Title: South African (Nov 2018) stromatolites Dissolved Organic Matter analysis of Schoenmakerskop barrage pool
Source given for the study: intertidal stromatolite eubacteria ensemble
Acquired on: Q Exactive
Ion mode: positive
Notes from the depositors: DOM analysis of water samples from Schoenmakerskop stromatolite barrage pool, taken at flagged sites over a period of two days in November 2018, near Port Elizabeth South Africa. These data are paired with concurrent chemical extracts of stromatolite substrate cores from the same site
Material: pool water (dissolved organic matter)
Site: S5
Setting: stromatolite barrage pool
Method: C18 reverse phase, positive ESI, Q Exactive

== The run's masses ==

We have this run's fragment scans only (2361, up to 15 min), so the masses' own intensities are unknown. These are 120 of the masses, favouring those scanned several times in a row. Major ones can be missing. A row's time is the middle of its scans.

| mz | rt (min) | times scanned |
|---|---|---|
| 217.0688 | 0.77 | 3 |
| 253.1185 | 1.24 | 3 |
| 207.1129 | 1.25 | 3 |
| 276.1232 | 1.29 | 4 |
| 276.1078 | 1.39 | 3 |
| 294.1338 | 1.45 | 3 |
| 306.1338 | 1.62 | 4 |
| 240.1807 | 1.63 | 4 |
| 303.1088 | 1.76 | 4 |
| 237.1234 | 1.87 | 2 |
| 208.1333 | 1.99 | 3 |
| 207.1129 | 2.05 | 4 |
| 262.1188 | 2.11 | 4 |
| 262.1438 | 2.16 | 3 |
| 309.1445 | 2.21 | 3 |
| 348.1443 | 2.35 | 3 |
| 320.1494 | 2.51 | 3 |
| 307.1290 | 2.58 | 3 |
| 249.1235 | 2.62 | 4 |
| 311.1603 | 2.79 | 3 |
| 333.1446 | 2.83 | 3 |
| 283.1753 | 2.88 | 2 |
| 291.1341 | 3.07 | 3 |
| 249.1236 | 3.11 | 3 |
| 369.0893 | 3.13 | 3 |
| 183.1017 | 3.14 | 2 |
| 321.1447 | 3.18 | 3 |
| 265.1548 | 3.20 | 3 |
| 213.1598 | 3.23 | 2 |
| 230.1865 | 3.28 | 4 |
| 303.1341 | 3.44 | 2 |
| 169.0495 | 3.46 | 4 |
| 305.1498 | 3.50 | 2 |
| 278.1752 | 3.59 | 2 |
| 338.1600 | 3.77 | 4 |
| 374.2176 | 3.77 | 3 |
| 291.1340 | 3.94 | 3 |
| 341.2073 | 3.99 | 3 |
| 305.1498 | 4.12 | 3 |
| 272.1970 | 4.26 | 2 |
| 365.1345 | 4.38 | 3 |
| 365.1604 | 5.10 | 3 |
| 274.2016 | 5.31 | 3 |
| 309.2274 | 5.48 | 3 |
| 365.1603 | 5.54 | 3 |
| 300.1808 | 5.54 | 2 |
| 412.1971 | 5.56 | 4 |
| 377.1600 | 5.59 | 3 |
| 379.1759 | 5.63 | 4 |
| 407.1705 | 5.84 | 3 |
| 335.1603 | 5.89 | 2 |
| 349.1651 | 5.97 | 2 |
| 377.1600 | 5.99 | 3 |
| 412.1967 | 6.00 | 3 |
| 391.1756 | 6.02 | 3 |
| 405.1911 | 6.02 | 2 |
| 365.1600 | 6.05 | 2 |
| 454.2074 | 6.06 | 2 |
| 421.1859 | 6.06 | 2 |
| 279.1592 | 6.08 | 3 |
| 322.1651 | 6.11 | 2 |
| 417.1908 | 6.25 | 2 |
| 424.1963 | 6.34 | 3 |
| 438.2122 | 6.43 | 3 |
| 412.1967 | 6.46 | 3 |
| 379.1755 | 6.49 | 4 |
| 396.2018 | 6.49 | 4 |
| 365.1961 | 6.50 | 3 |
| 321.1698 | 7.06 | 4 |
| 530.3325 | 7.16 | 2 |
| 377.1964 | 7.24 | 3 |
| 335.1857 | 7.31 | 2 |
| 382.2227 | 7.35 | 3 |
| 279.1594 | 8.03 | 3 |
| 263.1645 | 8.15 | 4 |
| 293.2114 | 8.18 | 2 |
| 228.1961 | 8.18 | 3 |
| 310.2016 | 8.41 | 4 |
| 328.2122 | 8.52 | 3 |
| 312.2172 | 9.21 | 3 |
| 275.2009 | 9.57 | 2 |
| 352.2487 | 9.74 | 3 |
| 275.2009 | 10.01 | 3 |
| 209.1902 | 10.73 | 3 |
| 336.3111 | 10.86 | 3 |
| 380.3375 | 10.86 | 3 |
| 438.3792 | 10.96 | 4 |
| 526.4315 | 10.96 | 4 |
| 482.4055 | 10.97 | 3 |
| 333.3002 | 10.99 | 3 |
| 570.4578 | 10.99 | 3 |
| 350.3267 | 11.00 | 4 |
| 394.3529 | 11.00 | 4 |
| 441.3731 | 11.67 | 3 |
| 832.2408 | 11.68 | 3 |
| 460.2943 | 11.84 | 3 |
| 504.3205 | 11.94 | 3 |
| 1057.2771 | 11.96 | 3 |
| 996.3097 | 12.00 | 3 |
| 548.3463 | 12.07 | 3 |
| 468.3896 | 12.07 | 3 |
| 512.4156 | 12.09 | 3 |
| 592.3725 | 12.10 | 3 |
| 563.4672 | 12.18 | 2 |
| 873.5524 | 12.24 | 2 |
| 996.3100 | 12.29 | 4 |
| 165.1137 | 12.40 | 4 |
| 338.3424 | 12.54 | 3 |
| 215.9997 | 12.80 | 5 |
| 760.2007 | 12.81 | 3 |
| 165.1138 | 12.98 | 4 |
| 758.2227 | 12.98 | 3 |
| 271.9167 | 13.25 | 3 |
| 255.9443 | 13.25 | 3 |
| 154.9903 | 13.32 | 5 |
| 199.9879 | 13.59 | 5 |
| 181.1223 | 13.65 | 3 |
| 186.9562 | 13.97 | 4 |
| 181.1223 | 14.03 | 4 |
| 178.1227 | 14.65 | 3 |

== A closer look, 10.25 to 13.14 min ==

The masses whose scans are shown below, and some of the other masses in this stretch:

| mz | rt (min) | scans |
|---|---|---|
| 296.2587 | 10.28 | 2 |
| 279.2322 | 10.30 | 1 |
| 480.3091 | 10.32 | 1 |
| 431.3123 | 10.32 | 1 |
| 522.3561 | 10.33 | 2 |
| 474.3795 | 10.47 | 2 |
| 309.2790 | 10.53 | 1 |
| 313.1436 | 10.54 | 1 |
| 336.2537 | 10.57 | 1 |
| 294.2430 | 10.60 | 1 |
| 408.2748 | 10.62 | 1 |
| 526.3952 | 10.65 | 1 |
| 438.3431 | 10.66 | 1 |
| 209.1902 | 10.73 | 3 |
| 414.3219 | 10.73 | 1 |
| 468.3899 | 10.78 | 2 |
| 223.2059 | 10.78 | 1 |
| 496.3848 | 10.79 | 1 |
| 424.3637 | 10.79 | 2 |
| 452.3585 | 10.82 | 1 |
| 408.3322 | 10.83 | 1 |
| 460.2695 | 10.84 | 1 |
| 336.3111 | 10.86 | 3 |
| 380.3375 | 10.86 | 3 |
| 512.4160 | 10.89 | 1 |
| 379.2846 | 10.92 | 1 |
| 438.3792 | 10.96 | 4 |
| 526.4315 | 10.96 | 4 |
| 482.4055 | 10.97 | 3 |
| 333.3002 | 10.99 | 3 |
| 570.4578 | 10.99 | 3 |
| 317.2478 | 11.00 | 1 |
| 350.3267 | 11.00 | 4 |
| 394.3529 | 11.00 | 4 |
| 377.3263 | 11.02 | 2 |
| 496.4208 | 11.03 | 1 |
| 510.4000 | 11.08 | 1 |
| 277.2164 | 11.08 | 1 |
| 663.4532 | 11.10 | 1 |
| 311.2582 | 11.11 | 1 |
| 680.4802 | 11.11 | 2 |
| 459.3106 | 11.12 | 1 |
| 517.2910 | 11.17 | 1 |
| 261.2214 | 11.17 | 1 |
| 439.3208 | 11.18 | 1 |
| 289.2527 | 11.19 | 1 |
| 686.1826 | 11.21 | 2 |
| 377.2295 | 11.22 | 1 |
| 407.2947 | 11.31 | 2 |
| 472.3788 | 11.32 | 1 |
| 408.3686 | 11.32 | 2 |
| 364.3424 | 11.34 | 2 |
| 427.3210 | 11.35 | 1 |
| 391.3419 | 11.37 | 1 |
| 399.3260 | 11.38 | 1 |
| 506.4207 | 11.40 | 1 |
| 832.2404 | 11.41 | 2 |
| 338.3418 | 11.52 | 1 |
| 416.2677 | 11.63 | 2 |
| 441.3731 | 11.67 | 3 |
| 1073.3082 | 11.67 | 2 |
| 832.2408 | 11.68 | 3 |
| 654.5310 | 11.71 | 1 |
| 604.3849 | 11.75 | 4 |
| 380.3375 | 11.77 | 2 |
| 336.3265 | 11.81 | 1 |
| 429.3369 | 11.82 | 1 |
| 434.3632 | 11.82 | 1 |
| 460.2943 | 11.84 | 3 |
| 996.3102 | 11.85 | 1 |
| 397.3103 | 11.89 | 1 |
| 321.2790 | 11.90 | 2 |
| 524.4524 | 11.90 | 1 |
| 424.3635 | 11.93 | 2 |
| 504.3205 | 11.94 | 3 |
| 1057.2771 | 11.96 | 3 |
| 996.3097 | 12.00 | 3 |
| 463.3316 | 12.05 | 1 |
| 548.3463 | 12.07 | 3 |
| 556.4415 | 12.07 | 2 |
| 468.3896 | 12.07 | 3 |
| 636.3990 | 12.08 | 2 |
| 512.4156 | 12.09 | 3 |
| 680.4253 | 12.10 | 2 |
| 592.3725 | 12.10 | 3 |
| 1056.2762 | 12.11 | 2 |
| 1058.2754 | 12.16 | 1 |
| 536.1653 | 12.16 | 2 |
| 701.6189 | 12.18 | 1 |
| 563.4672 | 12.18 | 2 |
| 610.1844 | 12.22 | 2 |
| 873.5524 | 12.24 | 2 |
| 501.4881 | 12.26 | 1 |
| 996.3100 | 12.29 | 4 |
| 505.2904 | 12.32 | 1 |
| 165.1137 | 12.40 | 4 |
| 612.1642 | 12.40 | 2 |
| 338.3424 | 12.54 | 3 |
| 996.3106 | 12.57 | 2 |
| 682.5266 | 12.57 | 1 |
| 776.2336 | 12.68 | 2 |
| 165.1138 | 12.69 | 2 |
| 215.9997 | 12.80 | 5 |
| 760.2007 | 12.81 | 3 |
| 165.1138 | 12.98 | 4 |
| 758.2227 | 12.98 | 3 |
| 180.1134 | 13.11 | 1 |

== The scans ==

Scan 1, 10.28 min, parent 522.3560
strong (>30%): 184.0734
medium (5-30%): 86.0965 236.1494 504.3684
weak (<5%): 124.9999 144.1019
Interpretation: Composition C26H53NO7P+; not identified further. Class: Glycerophospholipids.
Peak formulas, by exact mass:
- m/z 86.0965 C5H12N+
- m/z 124.9999 C2H6O4P+
- m/z 184.0734 C5H15NO4P+

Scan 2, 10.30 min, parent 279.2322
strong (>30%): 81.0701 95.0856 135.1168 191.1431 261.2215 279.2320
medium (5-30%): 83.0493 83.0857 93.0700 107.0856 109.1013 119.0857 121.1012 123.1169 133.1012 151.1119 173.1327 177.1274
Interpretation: Composition C18H31O2+; not identified further.
Peak formulas, by exact mass:
- m/z 81.0701 C6H9+
- m/z 83.0493 C5H7O+
- m/z 83.0857 C6H11+
- m/z 93.0700 C7H9+
- m/z 95.0856 C7H11+
- m/z 107.0856 C8H11+
- m/z 109.1013 C8H13+
- m/z 119.0857 C9H11+
- m/z 123.1169 C9H15+
- m/z 135.1168 C10H15+
- m/z 151.1119 C10H15O+
- m/z 177.1274 C12H17O+
- m/z 191.1431 C13H19O+
- m/z 261.2215 C18H29O+
- m/z 279.2320 C18H31O2+ precursor

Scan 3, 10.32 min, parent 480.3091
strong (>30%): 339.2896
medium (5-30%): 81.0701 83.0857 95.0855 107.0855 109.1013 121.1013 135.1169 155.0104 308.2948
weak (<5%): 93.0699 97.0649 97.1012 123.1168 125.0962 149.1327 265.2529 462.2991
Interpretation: lysophosphatidylethanolamine; LPE 18:1; C23H46NO7P; [M+H]+. The chain is known only by its carbons and double bonds.
Peak formulas, by exact mass:
- m/z 81.0701 C6H9+
- m/z 83.0857 C6H11+
- m/z 93.0699 C7H9+
- m/z 95.0855 C7H11+
- m/z 97.1012 C7H13+
- m/z 107.0855 C8H11+
- m/z 109.1013 C8H13+
- m/z 135.1169 C10H15+
- m/z 155.0104 C3H8O5P+
- m/z 265.2529 C18H33O+
- m/z 308.2948 C20H38NO+
- m/z 339.2896 C21H39O3+

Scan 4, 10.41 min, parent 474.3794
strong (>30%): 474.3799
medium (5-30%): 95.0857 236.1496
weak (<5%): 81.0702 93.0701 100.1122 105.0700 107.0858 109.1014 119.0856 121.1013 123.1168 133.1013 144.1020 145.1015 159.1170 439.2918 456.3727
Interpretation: Lipid: LDGTS 16:0 (C26H51NO6, [M+H]+). The spectrum gives chain length, not branching or attachment site.
Peak formulas, by exact mass:
- m/z 81.0702 C6H9+
- m/z 93.0701 C7H9+
- m/z 95.0857 C7H11+
- m/z 100.1122 C6H14N+
- m/z 105.0700 C8H9+
- m/z 107.0858 C8H11+
- m/z 109.1014 C8H13+
- m/z 119.0856 C9H11+
- m/z 123.1168 C9H15+
- m/z 144.1020 C7H14NO2+
- m/z 145.1015 C11H13+
- m/z 159.1170 C12H15+
- m/z 236.1496 C10H22NO5+
- m/z 474.3799 C26H52NO6+ precursor

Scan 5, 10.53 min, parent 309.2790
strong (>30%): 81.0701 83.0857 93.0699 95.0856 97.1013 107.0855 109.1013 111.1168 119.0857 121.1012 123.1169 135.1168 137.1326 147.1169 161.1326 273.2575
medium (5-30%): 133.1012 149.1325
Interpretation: Composition C20H37O2+; not identified further.
Peak formulas, by exact mass:
- m/z 81.0701 C6H9+
- m/z 83.0857 C6H11+
- m/z 93.0699 C7H9+
- m/z 95.0856 C7H11+
- m/z 97.1013 C7H13+
- m/z 107.0855 C8H11+
- m/z 109.1013 C8H13+
- m/z 111.1168 C8H15+
- m/z 119.0857 C9H11+
- m/z 123.1169 C9H15+
- m/z 135.1168 C10H15+
- m/z 137.1326 C10H17+
- m/z 147.1169 C11H15+
- m/z 149.1325 C11H17+
- m/z 161.1326 C12H17+
- m/z 273.2575 C20H33+

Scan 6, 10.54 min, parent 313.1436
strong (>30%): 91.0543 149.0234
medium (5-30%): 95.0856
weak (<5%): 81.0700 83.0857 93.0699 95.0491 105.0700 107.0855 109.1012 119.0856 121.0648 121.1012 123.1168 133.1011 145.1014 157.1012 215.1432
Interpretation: Composition C19H21O4+; not identified further. Class: Benzene and substituted derivatives.
Peak formulas, by exact mass:
- m/z 81.0700 C6H9+
- m/z 91.0543 C7H7+
- m/z 95.0856 C7H11+
- m/z 109.1012 C8H13+
- m/z 149.0234 C8H5O3+

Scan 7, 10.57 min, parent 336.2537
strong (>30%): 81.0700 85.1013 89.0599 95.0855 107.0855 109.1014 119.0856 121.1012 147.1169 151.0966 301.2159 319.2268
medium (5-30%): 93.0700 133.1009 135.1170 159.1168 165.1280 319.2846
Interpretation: Ion C20H34NO3+, likely [M+NH4]+ of C20H30O3; structure open.
Peak formulas, by exact mass:
- m/z 81.0700 C6H9+
- m/z 85.1013 C6H13+
- m/z 93.0700 C7H9+
- m/z 95.0855 C7H11+
- m/z 107.0855 C8H11+
- m/z 109.1014 C8H13+
- m/z 119.0856 C9H11+
- m/z 135.1170 C10H15+
- m/z 147.1169 C11H15+
- m/z 159.1168 C12H15+
- m/z 165.1280 C11H17O+
- m/z 301.2159 C20H29O2+
- m/z 319.2268 C20H31O3+

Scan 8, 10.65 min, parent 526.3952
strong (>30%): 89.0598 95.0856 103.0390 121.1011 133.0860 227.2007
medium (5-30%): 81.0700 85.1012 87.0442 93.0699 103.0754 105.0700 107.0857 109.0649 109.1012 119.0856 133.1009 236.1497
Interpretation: Composition C26H56NO9+; not identified further.
Peak formulas, by exact mass:
- m/z 81.0700 C6H9+
- m/z 85.1012 C6H13+
- m/z 87.0442 C4H7O2+
- m/z 89.0598 C4H9O2+
- m/z 93.0699 C7H9+
- m/z 95.0856 C7H11+
- m/z 103.0390 C4H7O3+
- m/z 103.0754 C5H11O2+
- m/z 105.0700 C8H9+
- m/z 107.0857 C8H11+
- m/z 109.0649 C7H9O+
- m/z 109.1012 C8H13+
- m/z 119.0856 C9H11+
- m/z 227.2007 C14H27O2+
- m/z 236.1497 C10H22NO5+

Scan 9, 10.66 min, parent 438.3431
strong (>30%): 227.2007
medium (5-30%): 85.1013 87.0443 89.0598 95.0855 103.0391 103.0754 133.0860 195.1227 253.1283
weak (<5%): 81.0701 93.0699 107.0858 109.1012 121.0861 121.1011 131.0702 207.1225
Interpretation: Ion C22H48NO7+, likely [M+NH4]+ of C22H44O7; structure open.
Chance of each structure for C22H44O7 [M+NH4]+:
- CCCCCCCCCCCC(=O)OCCOCCOCCOCCOCCO: 0.44
- none of these: 0.56
Peak formulas, by exact mass:
- m/z 81.0701 C6H9+
- m/z 85.1013 C6H13+
- m/z 87.0443 C4H7O2+
- m/z 89.0598 C4H9O2+
- m/z 95.0855 C7H11+
- m/z 103.0391 C4H7O3+
- m/z 103.0754 C5H11O2+
- m/z 107.0858 C8H11+
- m/z 109.1012 C8H13+
- m/z 195.1227 C8H19O5+
- m/z 207.1225 C9H19O5+
- m/z 227.2007 C14H27O2+
- m/z 253.1283 C10H21O7+

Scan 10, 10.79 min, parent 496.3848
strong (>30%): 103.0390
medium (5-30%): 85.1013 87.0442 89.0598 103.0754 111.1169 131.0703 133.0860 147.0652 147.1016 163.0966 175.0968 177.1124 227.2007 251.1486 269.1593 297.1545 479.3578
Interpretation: Ion C25H54NO8+, likely [M+NH4]+ of C25H50O8; structure open. Class: Carboxylic acids and derivatives.
Chance of each structure for C25H50O8 [M+NH4]+:
- CCCCCCCCCCCCCOCCOCCOCCOCCOCCOCC(=O)O: 0.28
- none of these: 0.72
Peak formulas, by exact mass:
- m/z 85.1013 C6H13+
- m/z 87.0442 C4H7O2+
- m/z 89.0598 C4H9O2+
- m/z 103.0390 C4H7O3+
- m/z 103.0754 C5H11O2+
- m/z 111.1169 C8H15+
- m/z 131.0703 C6H11O3+
- m/z 147.0652 C6H11O4+
- m/z 147.1016 C7H15O3+
- m/z 163.0966 C7H15O4+
- m/z 175.0968 C8H15O4+
- m/z 177.1124 C8H17O4+
- m/z 227.2007 C14H27O2+
- m/z 251.1486 C11H23O6+
- m/z 269.1593 C11H25O7+
- m/z 297.1545 C12H25O8+
- m/z 479.3578 C25H51O8+

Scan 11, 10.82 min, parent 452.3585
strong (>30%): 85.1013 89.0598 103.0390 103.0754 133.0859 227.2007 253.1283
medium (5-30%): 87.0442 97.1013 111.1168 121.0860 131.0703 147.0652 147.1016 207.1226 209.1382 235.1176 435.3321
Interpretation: [M+NH4]+ of C23H46O7; a weak lead is CCCCCCCCCCCCCOCCOCCOCCOCCOCC(=O)O or something close to it. Class: Carboxylic acids and derivatives.
Peak formulas, by exact mass:
- m/z 85.1013 C6H13+
- m/z 87.0442 C4H7O2+
- m/z 89.0598 C4H9O2+
- m/z 97.1013 C7H13+
- m/z 103.0390 C4H7O3+
- m/z 103.0754 C5H11O2+
- m/z 111.1168 C8H15+
- m/z 131.0703 C6H11O3+
- m/z 147.0652 C6H11O4+
- m/z 147.1016 C7H15O3+
- m/z 207.1226 C9H19O5+
- m/z 209.1382 C9H21O5+
- m/z 227.2007 C14H27O2+
- m/z 235.1176 C10H19O6+
- m/z 253.1283 C10H21O7+
- m/z 435.3321 C23H47O7+

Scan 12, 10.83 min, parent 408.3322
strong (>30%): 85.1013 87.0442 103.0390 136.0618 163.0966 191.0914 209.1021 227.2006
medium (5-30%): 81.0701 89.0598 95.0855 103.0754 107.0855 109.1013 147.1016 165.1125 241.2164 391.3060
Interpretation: Ion C21H46NO6+, likely [M+NH4]+ of C21H42O6; structure open.
Chance of each structure for C21H42O6 [M+NH4]+:
- tridecyl 2-[2-[2-(2-hydroxyethoxy)ethoxy]ethoxy]acetate, CCCCCCCCCCCCCOC(=O)COCCOCCOCCO: 0.14
- 2-[2-[2-(2-tridecoxyethoxy)ethoxy]ethoxy]acetic acid, CCCCCCCCCCCCCOCCOCCOCCOCC(=O)O: 0.08
- none of these: 0.78
Peak formulas, by exact mass:
- m/z 81.0701 C6H9+
- m/z 85.1013 C6H13+
- m/z 87.0442 C4H7O2+
- m/z 95.0855 C7H11+
- m/z 103.0390 C4H7O3+
- m/z 103.0754 C5H11O2+
- m/z 107.0855 C8H11+
- m/z 109.1013 C8H13+
- m/z 147.1016 C7H15O3+
- m/z 163.0966 C7H15O4+
- m/z 165.1125 C7H17O4+
- m/z 191.0914 C8H15O5+
- m/z 209.1021 C8H17O6+
- m/z 391.3060 C21H43O6+

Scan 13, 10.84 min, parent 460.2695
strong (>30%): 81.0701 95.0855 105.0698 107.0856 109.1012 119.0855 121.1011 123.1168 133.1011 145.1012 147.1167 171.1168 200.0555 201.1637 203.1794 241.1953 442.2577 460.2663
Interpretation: Composition C26H38NO6+; not identified further.
Peak formulas, by exact mass:
- m/z 81.0701 C6H9+
- m/z 95.0855 C7H11+
- m/z 105.0698 C8H9+
- m/z 107.0856 C8H11+
- m/z 109.1012 C8H13+
- m/z 119.0855 C9H11+
- m/z 123.1168 C9H15+
- m/z 145.1012 C11H13+
- m/z 147.1167 C11H15+
- m/z 171.1168 C13H15+
- m/z 200.0555 C8H10NO5+
- m/z 201.1637 C15H21+
- m/z 203.1794 C15H23+
- m/z 241.1953 C18H25+
- m/z 442.2577 C26H36NO5+
- m/z 460.2663 C26H38NO6+ precursor

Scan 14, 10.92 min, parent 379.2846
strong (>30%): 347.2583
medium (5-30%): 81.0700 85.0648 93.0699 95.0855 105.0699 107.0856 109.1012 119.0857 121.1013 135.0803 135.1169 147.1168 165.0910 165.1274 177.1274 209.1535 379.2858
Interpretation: Composition C23H39O4+; not identified further.
Peak formulas, by exact mass:
- m/z 81.0700 C6H9+
- m/z 85.0648 C5H9O+
- m/z 93.0699 C7H9+
- m/z 95.0855 C7H11+
- m/z 105.0699 C8H9+
- m/z 107.0856 C8H11+
- m/z 109.1012 C8H13+
- m/z 119.0857 C9H11+
- m/z 135.0803 C9H11O+
- m/z 135.1169 C10H15+
- m/z 147.1168 C11H15+
- m/z 165.0910 C10H13O2+
- m/z 165.1274 C11H17O+
- m/z 177.1274 C12H17O+
- m/z 209.1535 C13H21O2+
- m/z 347.2583 C22H35O3+
- m/z 379.2858 C23H39O4+ precursor

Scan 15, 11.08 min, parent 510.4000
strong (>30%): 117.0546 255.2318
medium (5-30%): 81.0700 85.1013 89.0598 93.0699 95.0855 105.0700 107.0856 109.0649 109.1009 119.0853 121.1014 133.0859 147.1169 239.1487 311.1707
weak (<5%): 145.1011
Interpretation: Ion C26H56NO8+, likely [M+NH4]+ of C26H52O8; structure open.
Chance of each structure for C26H52O8 [M+NH4]+:
- CCCCCCCCCCCCCC(=O)OCCOCCOCCOCCOCCOCCO: 0.10
- none of these: 0.90
Peak formulas, by exact mass:
- m/z 81.0700 C6H9+
- m/z 85.1013 C6H13+
- m/z 89.0598 C4H9O2+
- m/z 93.0699 C7H9+
- m/z 95.0855 C7H11+
- m/z 105.0700 C8H9+
- m/z 107.0856 C8H11+
- m/z 109.0649 C7H9O+
- m/z 109.1009 C8H13+
- m/z 117.0546 C5H9O3+
- m/z 119.0853 C9H11+
- m/z 145.1011 C11H13+
- m/z 147.1169 C11H15+
- m/z 239.1487 C10H23O6+
- m/z 255.2318 C16H31O2+
- m/z 311.1707 C13H27O8+

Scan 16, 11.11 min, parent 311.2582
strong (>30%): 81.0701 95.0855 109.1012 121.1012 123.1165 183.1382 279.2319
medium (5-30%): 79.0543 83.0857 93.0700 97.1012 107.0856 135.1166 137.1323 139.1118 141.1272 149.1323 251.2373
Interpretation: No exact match. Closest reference: 8-hydroxy-8-(3-octyloxiran-2-yl)octanoic acid, CCCCCCCCC1OC1C(O)CCCCCCC(=O)O ([M+H-H2O]+ 297.2424), shifted by +14.0157 (+CH2). Ion formula C19H35O3+. Suggests one more CH2 (methylated form or homolog). The link is tentative.
Peak formulas, by exact mass:
- m/z 79.0543 C6H7+
- m/z 81.0701 C6H9+
- m/z 83.0857 C6H11+
- m/z 93.0700 C7H9+
- m/z 95.0855 C7H11+
- m/z 97.1012 C7H13+
- m/z 107.0856 C8H11+
- m/z 109.1012 C8H13+
- m/z 123.1165 C9H15+
- m/z 135.1166 C10H15+
- m/z 137.1323 C10H17+
- m/z 139.1118 C9H15O+
- m/z 141.1272 C9H17O+
- m/z 149.1323 C11H17+
- m/z 183.1382 C11H19O2+
- m/z 251.2373 C17H31O+
- m/z 279.2319 C18H31O2+

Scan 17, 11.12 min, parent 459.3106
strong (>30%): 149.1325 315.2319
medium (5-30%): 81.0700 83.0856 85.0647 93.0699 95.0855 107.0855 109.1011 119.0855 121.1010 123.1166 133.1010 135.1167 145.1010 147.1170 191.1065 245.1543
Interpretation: Composition C28H43O5+; not identified further. Class: Prenol lipids.
Peak formulas, by exact mass:
- m/z 81.0700 C6H9+
- m/z 83.0856 C6H11+
- m/z 85.0647 C5H9O+
- m/z 93.0699 C7H9+
- m/z 95.0855 C7H11+
- m/z 107.0855 C8H11+
- m/z 109.1011 C8H13+
- m/z 119.0855 C9H11+
- m/z 123.1166 C9H15+
- m/z 135.1167 C10H15+
- m/z 145.1010 C11H13+
- m/z 147.1170 C11H15+
- m/z 149.1325 C11H17+
- m/z 191.1065 C12H15O2+
- m/z 245.1543 C16H21O2+
- m/z 315.2319 C21H31O2+

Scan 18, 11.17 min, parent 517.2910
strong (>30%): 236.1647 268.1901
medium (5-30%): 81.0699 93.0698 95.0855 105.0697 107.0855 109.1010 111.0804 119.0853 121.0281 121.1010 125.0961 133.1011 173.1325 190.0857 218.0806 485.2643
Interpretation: Tentative composition C28H41N2O7+.
Peak formulas, by exact mass:
- m/z 81.0699 C6H9+
- m/z 93.0698 C7H9+
- m/z 95.0855 C7H11+
- m/z 105.0697 C8H9+
- m/z 107.0855 C8H11+
- m/z 109.1010 C8H13+
- m/z 111.0804 C7H11O+
- m/z 119.0853 C9H11+
- m/z 121.0281 C7H5O2+
- m/z 125.0961 C8H13O+
- m/z 173.1325 C13H17+
- m/z 190.0857 C11H12NO2+
- m/z 218.0806 C12H12NO3+
- m/z 236.1647 C14H22NO2+
- m/z 268.1901 C15H26NO3+
- m/z 485.2643 C27H37N2O6+

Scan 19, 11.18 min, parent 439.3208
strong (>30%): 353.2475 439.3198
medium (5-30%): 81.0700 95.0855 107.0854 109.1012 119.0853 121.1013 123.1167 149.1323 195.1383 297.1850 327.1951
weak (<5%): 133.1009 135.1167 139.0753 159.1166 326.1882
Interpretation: Composition C29H43O3+; not identified further.
Peak formulas, by exact mass:
- m/z 81.0700 C6H9+
- m/z 95.0855 C7H11+
- m/z 107.0854 C8H11+
- m/z 109.1012 C8H13+
- m/z 119.0853 C9H11+
- m/z 123.1167 C9H15+
- m/z 135.1167 C10H15+
- m/z 139.0753 C8H11O2+
- m/z 149.1323 C11H17+
- m/z 159.1166 C12H15+
- m/z 195.1383 C12H19O2+
- m/z 297.1850 C20H25O2+
- m/z 327.1951 C21H27O3+
- m/z 353.2475 C24H33O2+
- m/z 439.3198 C29H43O3+ precursor

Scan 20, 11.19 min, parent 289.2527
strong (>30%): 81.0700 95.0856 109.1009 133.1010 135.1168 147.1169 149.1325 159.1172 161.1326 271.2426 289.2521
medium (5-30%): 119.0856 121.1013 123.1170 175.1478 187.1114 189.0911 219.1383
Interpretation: Composition C20H33O+; not identified further.
Peak formulas, by exact mass:
- m/z 81.0700 C6H9+
- m/z 95.0856 C7H11+
- m/z 109.1009 C8H13+
- m/z 119.0856 C9H11+
- m/z 123.1170 C9H15+
- m/z 135.1168 C10H15+
- m/z 147.1169 C11H15+
- m/z 149.1325 C11H17+
- m/z 159.1172 C12H15+
- m/z 161.1326 C12H17+
- m/z 175.1478 C13H19+
- m/z 271.2426 C20H31+
- m/z 289.2521 C20H33O+ precursor

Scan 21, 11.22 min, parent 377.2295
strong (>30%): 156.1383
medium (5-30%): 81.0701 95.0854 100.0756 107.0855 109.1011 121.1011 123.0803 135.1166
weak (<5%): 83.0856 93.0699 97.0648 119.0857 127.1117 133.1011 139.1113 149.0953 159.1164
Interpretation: Fragments with one fitting formula: 156.1383 C9H18NO+, 135.1166 C10H15+, 109.1011 C8H13+, 107.0855 C8H11+, 100.0756 C5H10NO+, 95.0854 C7H11+, 81.0701 C6H9+. Ranked ion formulas (unconfirmed): C17H33N2O7+ 0.08. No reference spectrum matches.

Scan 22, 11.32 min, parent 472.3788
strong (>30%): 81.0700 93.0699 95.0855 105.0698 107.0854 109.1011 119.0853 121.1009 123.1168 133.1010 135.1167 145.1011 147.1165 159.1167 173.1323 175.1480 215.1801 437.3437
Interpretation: Ion C30H50NO3+, likely [M+NH4]+ of C30H46O3; structure open.
Peak formulas, by exact mass:
- m/z 81.0700 C6H9+
- m/z 93.0699 C7H9+
- m/z 95.0855 C7H11+
- m/z 105.0698 C8H9+
- m/z 107.0854 C8H11+
- m/z 109.1011 C8H13+
- m/z 119.0853 C9H11+
- m/z 123.1168 C9H15+
- m/z 135.1167 C10H15+
- m/z 145.1011 C11H13+
- m/z 147.1165 C11H15+
- m/z 159.1167 C12H15+
- m/z 173.1323 C13H17+
- m/z 175.1480 C13H19+
- m/z 215.1801 C16H23+

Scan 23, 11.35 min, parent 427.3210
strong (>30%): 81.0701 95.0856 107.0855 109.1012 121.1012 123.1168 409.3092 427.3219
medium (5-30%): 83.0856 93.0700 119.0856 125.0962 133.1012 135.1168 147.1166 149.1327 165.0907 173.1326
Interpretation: Composition C28H43O3+; not identified further.
Peak formulas, by exact mass:
- m/z 81.0701 C6H9+
- m/z 83.0856 C6H11+
- m/z 93.0700 C7H9+
- m/z 95.0856 C7H11+
- m/z 107.0855 C8H11+
- m/z 109.1012 C8H13+
- m/z 119.0856 C9H11+
- m/z 123.1168 C9H15+
- m/z 125.0962 C8H13O+
- m/z 135.1168 C10H15+
- m/z 147.1166 C11H15+
- m/z 149.1327 C11H17+
- m/z 165.0907 C10H13O2+
- m/z 173.1326 C13H17+
- m/z 409.3092 C28H41O2+
- m/z 427.3219 C28H43O3+ precursor

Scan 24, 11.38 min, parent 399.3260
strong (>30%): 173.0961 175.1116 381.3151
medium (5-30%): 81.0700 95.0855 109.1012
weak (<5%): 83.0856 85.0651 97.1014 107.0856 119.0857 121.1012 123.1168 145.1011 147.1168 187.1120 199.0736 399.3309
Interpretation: Composition C27H43O2+; not identified further. Class: Steroids and steroid derivatives.
Chance of each structure for C27H42O2 [M+H]+:
- CC(C)CCCC(C)C1CCC2C3=C(CCC21C)C1(C)CCC(O)CC1=CC3=O: 0.12
- none of these: 0.88
Peak formulas, by exact mass:
- m/z 81.0700 C6H9+
- m/z 95.0855 C7H11+
- m/z 107.0856 C8H11+
- m/z 109.1012 C8H13+
- m/z 123.1168 C9H15+
- m/z 173.0961 C12H13O+
- m/z 175.1116 C12H15O+
- m/z 381.3151 C27H41O+

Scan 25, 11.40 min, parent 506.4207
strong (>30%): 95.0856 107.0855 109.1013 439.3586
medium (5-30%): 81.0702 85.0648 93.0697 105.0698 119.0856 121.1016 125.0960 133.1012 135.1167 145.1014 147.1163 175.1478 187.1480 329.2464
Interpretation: Ion C31H56NO4+, likely [M+NH4]+ of C31H52O4; structure open.
Peak formulas, by exact mass:
- m/z 81.0702 C6H9+
- m/z 85.0648 C5H9O+
- m/z 93.0697 C7H9+
- m/z 95.0856 C7H11+
- m/z 105.0698 C8H9+
- m/z 107.0855 C8H11+
- m/z 109.1013 C8H13+
- m/z 119.0856 C9H11+
- m/z 125.0960 C8H13O+
- m/z 135.1167 C10H15+
- m/z 145.1014 C11H13+
- m/z 147.1163 C11H15+
- m/z 175.1478 C13H19+
- m/z 187.1480 C14H19+

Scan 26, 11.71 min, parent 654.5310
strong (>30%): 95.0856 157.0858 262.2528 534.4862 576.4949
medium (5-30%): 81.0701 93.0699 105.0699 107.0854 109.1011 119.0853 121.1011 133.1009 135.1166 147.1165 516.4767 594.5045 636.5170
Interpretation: Ion C38H72NO7+, likely [M+H]+ of C38H71NO7; structure open.
Peak formulas, by exact mass:
- m/z 81.0701 C6H9+
- m/z 93.0699 C7H9+
- m/z 95.0856 C7H11+
- m/z 105.0699 C8H9+
- m/z 107.0854 C8H11+
- m/z 109.1011 C8H13+
- m/z 119.0853 C9H11+
- m/z 135.1166 C10H15+
- m/z 147.1165 C11H15+
- m/z 157.0858 C8H13O3+
- m/z 262.2528 C18H32N+
- m/z 516.4767 C34H62NO2+

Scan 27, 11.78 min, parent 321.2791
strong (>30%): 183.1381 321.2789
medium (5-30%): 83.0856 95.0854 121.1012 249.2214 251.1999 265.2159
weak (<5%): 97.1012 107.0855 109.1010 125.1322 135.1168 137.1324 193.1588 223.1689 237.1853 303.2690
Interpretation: Ion C21H37O2+, likely [M+H]+ of C21H36O2; structure open.
Peak formulas, by exact mass:
- m/z 83.0856 C6H11+
- m/z 95.0854 C7H11+
- m/z 97.1012 C7H13+
- m/z 107.0855 C8H11+
- m/z 109.1010 C8H13+
- m/z 125.1322 C9H17+
- m/z 135.1168 C10H15+
- m/z 137.1324 C10H17+
- m/z 183.1381 C11H19O2+
- m/z 193.1588 C13H21O+
- m/z 223.1689 C14H23O2+
- m/z 237.1853 C15H25O2+
- m/z 249.2214 C17H29O+
- m/z 251.1999 C16H27O2+
- m/z 265.2159 C17H29O2+
- m/z 303.2690 C21H35O+
- m/z 321.2789 C21H37O2+ precursor

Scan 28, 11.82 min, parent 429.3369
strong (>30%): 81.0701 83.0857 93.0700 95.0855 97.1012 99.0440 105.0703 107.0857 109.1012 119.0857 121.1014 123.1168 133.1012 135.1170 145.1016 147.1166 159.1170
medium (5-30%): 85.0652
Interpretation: Composition C28H45O3+; not identified further.
Peak formulas, by exact mass:
- m/z 81.0701 C6H9+
- m/z 83.0857 C6H11+
- m/z 85.0652 C5H9O+
- m/z 93.0700 C7H9+
- m/z 95.0855 C7H11+
- m/z 97.1012 C7H13+
- m/z 99.0440 C5H7O2+
- m/z 105.0703 C8H9+
- m/z 107.0857 C8H11+
- m/z 109.1012 C8H13+
- m/z 119.0857 C9H11+
- m/z 123.1168 C9H15+
- m/z 135.1170 C10H15+
- m/z 145.1016 C11H13+
- m/z 147.1166 C11H15+
- m/z 159.1170 C12H15+

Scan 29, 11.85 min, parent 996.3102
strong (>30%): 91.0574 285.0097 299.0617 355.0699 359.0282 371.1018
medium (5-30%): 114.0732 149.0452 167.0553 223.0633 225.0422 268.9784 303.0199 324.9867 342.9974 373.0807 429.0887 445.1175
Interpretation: Reads as siloxane background ion.

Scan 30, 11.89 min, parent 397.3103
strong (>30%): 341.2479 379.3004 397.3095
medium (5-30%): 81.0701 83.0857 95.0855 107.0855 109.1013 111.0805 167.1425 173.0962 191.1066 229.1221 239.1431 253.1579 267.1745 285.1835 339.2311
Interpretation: Tentative composition C27H41O2+.
Peak formulas, by exact mass:
- m/z 81.0701 C6H9+
- m/z 83.0857 C6H11+
- m/z 95.0855 C7H11+
- m/z 107.0855 C8H11+
- m/z 109.1013 C8H13+
- m/z 111.0805 C7H11O+
- m/z 167.1425 C11H19O+
- m/z 173.0962 C12H13O+
- m/z 191.1066 C12H15O2+
- m/z 229.1221 C15H17O2+
- m/z 239.1431 C17H19O+
- m/z 253.1579 C18H21O+
- m/z 267.1745 C19H23O+
- m/z 339.2311 C23H31O2+
- m/z 341.2479 C23H33O2+
- m/z 379.3004 C27H39O+
- m/z 397.3095 C27H41O2+ precursor

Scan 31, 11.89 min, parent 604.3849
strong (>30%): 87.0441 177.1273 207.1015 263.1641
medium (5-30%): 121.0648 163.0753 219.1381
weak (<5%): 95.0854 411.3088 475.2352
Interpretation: [M+NH4]+ of C34H50O8, probably Cc1cc(CCC(=O)OCCOCCOCCOC(=O)CCc2cc(C)c(O)c(C(C)(C)C)c2)cc(C(C)(C)C)c1O. Class: Benzene and substituted derivatives.
Chance of each structure for C34H50O8 [M+NH4]+:
- Cc1cc(CCC(=O)OCCOCCOCCOC(=O)CCc2cc(C)c(O)c(C(C)(C)C)c2)cc(C(C)(C)C)c1O: 0.84
- none of these: 0.16
Peak formulas, by exact mass:
- m/z 87.0441 C4H7O2+
- m/z 121.0648 C8H9O+
- m/z 163.0753 C10H11O2+
- m/z 177.1273 C12H17O+ (*Cc1cc(C)c(O)c(C(C)(C)C)c1)
- m/z 207.1015 C12H15O3+
- m/z 219.1381 C14H19O2+ (*C(=O)CCc1cc(C)c(O)c(C(C)(C)C)c1)
- m/z 263.1641 C16H23O3+ (*CCOC(=O)CCc1cc(C)c(O)c(C(C)(C)C)c1)

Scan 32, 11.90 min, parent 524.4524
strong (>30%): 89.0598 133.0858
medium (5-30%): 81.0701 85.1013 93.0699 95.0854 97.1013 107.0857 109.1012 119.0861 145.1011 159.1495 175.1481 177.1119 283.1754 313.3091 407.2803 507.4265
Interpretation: Ion C28H62NO7+, likely [M+NH4]+ of C28H58O7; structure open.
Chance of each structure for C28H58O7 [M+NH4]+:
- CCCCCCCCCCCCCCCCOCCOCCOCCOCCOCCOCCO: 0.37
- none of these: 0.63
Peak formulas, by exact mass:
- m/z 81.0701 C6H9+
- m/z 85.1013 C6H13+
- m/z 93.0699 C7H9+
- m/z 95.0854 C7H11+
- m/z 97.1013 C7H13+
- m/z 107.0857 C8H11+
- m/z 109.1012 C8H13+
- m/z 119.0861 C9H11+
- m/z 145.1011 C11H13+
- m/z 175.1481 C13H19+
- m/z 283.1754 C12H27O7+
- m/z 507.4265 C28H59O7+

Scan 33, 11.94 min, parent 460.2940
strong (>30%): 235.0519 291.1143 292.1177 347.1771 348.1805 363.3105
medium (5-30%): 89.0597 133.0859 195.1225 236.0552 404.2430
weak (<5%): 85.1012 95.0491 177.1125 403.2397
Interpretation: Composition C20H46NO8S+; not identified further. This scan alone may not settle the call.

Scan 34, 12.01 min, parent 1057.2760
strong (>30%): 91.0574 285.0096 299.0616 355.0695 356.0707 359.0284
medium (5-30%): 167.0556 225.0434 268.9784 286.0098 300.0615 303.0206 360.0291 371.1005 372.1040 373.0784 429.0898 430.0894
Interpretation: Reads as siloxane background ion.

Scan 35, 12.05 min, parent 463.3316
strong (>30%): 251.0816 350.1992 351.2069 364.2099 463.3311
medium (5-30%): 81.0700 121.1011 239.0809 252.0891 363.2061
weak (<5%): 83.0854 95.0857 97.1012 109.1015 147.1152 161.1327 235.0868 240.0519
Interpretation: [M+H]+ of C30H42N2O2; a weak lead is 1,4-bis(octylamino)anthracene-9,10-dione, CCCCCCCCNc1ccc(NCCCCCCCC)c2c1C(=O)c1ccccc1C2=O or something close to it. Class: Anthracenes.
Chance of each structure for C30H42N2O2 [M+H]+:
- 1,4-bis(octylamino)anthracene-9,10-dione, CCCCCCCCNc1ccc(NCCCCCCCC)c2c1C(=O)c1ccccc1C2=O: 0.26
- 1,4-bis(2-ethylhexylamino)anthracene-9,10-dione, CCCCC(CC)CNc1ccc(NCC(CC)CCCC)c2c1C(=O)c1ccccc1C2=O: 0.26
- none of these: 0.48
Peak formulas, by exact mass:
- m/z 81.0700 C6H9+
- m/z 83.0854 C6H11+
- m/z 95.0857 C7H11+
- m/z 109.1015 C8H13+
- m/z 239.0809 C14H11N2O2+
- m/z 251.0816 C15H11N2O2+
- m/z 350.1992 C22H26N2O2+•
- m/z 351.2069 C22H27N2O2+
- m/z 363.2061 C23H27N2O2+
- m/z 463.3311 C30H43N2O2+ precursor

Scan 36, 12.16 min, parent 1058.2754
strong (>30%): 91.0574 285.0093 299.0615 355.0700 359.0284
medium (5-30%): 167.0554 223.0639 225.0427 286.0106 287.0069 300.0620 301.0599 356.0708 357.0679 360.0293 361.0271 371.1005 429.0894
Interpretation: Reads as siloxane background ion.

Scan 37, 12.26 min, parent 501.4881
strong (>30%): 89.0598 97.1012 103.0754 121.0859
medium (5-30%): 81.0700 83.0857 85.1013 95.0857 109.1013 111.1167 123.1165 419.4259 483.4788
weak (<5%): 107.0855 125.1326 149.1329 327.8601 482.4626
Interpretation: Composition C31H65O4+; not identified further.
Peak formulas, by exact mass:
- m/z 81.0700 C6H9+
- m/z 83.0857 C6H11+
- m/z 85.1013 C6H13+
- m/z 95.0857 C7H11+
- m/z 97.1012 C7H13+
- m/z 103.0754 C5H11O2+
- m/z 109.1013 C8H13+
- m/z 111.1167 C8H15+
- m/z 123.1165 C9H15+
- m/z 125.1326 C9H17+
- m/z 419.4259 C29H55O+

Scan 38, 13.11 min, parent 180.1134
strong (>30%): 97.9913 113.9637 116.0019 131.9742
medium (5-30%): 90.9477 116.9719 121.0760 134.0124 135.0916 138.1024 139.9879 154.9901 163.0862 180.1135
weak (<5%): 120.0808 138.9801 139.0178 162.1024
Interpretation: Composition C9H14N3O+; not identified further. This scan alone may not settle the call. Some main peaks are unassigned, so the spectrum may be mixed.

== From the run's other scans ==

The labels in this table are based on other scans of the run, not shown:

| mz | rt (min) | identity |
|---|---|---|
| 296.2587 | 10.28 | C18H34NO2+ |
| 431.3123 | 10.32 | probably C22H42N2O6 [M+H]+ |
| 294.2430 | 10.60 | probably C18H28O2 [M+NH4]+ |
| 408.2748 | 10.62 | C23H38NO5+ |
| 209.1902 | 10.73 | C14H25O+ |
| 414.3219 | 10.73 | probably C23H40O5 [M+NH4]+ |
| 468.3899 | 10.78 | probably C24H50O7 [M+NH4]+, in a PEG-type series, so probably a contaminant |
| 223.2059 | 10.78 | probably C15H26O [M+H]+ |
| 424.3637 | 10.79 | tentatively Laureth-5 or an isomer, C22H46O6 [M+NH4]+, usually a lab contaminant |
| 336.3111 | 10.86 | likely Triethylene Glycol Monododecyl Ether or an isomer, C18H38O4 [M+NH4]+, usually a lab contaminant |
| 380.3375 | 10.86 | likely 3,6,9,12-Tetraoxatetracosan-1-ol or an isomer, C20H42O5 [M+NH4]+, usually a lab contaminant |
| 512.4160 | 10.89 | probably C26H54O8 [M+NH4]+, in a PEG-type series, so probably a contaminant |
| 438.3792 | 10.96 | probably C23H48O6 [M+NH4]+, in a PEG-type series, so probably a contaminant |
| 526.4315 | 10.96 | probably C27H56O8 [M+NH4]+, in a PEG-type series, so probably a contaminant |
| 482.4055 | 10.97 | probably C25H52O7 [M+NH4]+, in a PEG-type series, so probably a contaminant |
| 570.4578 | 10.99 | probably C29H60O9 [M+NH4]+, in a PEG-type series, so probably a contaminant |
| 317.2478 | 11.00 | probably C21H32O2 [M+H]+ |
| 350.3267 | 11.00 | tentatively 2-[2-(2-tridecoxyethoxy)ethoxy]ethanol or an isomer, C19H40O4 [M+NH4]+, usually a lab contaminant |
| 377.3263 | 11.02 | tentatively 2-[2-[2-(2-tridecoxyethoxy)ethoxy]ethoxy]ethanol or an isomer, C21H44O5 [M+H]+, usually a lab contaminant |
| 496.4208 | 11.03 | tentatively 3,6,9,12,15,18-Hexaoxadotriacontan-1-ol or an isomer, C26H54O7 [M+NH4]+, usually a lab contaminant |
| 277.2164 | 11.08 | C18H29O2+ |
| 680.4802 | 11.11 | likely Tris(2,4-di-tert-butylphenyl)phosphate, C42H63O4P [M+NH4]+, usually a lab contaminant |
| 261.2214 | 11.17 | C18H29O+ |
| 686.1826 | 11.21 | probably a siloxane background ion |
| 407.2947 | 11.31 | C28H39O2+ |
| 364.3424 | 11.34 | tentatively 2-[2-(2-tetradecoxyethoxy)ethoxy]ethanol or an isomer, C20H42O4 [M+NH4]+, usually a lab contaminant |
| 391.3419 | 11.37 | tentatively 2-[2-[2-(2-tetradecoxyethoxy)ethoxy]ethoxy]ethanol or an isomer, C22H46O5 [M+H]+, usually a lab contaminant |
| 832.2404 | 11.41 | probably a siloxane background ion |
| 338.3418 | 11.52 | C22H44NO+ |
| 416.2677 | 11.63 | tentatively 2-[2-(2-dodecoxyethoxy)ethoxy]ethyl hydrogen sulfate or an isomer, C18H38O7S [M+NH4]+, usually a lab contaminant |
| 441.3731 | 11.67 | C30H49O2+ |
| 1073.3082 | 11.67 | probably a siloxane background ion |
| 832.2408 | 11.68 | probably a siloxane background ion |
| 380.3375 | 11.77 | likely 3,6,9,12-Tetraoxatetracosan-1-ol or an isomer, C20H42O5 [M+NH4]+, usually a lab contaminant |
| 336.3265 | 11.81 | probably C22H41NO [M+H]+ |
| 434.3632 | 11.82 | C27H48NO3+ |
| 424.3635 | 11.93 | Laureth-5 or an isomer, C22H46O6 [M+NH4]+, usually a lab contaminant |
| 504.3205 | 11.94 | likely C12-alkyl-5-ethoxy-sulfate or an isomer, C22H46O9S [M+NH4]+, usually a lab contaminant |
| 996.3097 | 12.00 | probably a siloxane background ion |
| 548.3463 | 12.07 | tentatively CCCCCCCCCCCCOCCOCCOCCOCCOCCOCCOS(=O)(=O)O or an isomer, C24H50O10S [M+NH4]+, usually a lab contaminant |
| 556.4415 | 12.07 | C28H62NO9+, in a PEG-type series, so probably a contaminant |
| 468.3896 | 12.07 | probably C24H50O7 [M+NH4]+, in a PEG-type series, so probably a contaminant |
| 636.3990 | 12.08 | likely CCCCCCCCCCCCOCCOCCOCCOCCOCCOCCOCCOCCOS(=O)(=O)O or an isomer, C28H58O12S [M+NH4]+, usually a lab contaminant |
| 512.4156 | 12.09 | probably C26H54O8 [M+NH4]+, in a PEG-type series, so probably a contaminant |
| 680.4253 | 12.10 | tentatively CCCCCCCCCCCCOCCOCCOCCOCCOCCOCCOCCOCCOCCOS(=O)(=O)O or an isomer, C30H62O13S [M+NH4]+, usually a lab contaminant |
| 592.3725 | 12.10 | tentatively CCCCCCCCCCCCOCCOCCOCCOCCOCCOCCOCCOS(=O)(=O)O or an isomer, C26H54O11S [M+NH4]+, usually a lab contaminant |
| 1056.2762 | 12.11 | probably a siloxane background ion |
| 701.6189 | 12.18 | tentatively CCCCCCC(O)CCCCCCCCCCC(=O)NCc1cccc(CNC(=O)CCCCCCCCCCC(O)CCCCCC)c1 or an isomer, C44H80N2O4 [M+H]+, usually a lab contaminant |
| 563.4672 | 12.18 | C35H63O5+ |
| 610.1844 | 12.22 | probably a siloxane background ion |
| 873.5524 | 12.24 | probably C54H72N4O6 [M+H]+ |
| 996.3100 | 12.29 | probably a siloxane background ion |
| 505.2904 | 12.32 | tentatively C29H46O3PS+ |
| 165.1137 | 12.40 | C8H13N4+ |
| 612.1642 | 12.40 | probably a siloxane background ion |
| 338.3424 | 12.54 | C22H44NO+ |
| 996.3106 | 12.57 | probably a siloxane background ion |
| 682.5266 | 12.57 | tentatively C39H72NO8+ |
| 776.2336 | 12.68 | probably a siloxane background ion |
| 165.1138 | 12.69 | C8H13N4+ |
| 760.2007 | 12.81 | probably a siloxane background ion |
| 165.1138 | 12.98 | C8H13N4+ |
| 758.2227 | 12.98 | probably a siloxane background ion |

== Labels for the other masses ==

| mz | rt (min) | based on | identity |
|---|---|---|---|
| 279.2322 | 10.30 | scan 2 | C18H31O2+ |
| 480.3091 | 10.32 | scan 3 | LPE 18:1, C23H46NO7P [M+H]+ |
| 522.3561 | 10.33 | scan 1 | C26H53NO7P+ |
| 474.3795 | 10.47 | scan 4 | LDGTS 16:0, C26H51NO6 [M+H]+ |
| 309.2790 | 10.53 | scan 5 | C20H37O2+ |
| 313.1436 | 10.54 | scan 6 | C19H21O4+ |
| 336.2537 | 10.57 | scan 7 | probably C20H30O3 [M+NH4]+ |
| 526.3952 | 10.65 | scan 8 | C26H56NO9+ |
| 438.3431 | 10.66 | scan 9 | probably C22H44O7 [M+NH4]+ |
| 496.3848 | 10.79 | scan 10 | probably C25H50O8 [M+NH4]+, in a PEG-type series, so probably a contaminant |
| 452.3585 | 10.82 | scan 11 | tentatively CCCCCCCCCCCCCOCCOCCOCCOCCOCC(=O)O or an isomer, C23H46O7 [M+NH4]+, usually a lab contaminant |
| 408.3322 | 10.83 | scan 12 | probably C21H42O6 [M+NH4]+, in a PEG-type series, so probably a contaminant |
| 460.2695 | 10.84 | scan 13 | C26H38NO6+ |
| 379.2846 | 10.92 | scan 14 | C23H39O4+ |
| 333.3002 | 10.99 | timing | probably [M+H]+ of the molecule that gives 350.3267 (tentatively 2-[2-(2-tridecoxyethoxy)ethoxy]ethanol or an isomer), usually a lab contaminant |
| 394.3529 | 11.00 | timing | probably [M+NH4]+ of the molecule that gives 377.3263 (C21H44O5), usually a lab contaminant |
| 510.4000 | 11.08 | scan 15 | probably C26H52O8 [M+NH4]+ |
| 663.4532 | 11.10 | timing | probably [M+H]+ of the molecule that gives 680.4802 (likely Tris(2,4-di-tert-butylphenyl)phosphate), usually a lab contaminant |
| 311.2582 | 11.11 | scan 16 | C19H35O3+ |
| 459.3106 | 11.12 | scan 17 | C28H43O5+ |
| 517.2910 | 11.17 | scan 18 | tentatively C28H41N2O7+ |
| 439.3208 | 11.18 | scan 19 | C29H43O3+ |
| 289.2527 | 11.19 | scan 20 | C20H33O+ |
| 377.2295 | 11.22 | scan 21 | no label |
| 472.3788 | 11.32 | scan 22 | probably C30H46O3 [M+NH4]+ |
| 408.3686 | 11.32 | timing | probably [M+NH4]+ of the molecule that gives 391.3419 (C22H46O5), usually a lab contaminant |
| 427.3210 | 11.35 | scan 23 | C28H43O3+ |
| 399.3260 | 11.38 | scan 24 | C27H43O2+ |
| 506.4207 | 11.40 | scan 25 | probably C31H52O4 [M+NH4]+ |
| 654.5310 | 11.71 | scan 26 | probably C38H71NO7 [M+H]+ |
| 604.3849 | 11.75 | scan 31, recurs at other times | likely Cc1cc(CCC(=O)OCCOCCOCCOC(=O)CCc2cc(C)c(O)c(C(C)(C)C)c2)cc(C(C)(C)C)c1O, C34H50O8 [M+NH4]+, usually a lab contaminant (perhaps background, or a peak's tail) |
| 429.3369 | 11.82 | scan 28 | C28H45O3+ |
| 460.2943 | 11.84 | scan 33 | probably C20H46NO8S+, in a PEG-type series, so probably a contaminant |
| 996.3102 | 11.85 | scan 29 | probably a siloxane background ion |
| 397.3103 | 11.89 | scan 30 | tentatively C27H41O2+ |
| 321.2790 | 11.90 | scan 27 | probably C21H36O2 [M+H]+ |
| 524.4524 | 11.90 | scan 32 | probably C28H58O7 [M+NH4]+ |
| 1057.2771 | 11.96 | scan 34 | probably a siloxane background ion |
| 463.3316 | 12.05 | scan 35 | tentatively 1,4-bis(octylamino)anthracene-9,10-dione or an isomer, C30H42N2O2 [M+H]+, usually a lab contaminant |
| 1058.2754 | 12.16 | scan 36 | probably a siloxane background ion |
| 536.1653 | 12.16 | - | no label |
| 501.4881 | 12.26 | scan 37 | C31H65O4+ |
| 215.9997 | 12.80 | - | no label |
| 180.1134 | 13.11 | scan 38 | probably C9H14N3O+ (the spectrum may be mixed) |

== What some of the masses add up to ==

- At 11.00 min, 2 masses probably come from one molecule, tentatively 2-[2-(2-tridecoxyethoxy)ethoxy]ethanol or an isomer (C19H40O4), usually a lab contaminant: 350.3267 [M+NH4]+ and 333.3002 [M+H]+.
- At 11.02 min, 2 masses probably come from one molecule, tentatively 2-[2-[2-(2-tridecoxyethoxy)ethoxy]ethoxy]ethanol or an isomer (C21H44O5), usually a lab contaminant: 377.3263 [M+H]+ and 394.3529 [M+NH4]+.
- At 11.11 min, 2 masses probably come from one molecule, likely Tris(2,4-di-tert-butylphenyl)phosphate (C42H63O4P), usually a lab contaminant: 680.4802 [M+NH4]+ and 663.4532 [M+H]+.
- At 11.37 min, 2 masses probably come from one molecule, tentatively 2-[2-[2-(2-tetradecoxyethoxy)ethoxy]ethoxy]ethanol or an isomer (C22H46O5), usually a lab contaminant: 391.3419 [M+H]+ and 408.3686 [M+NH4]+.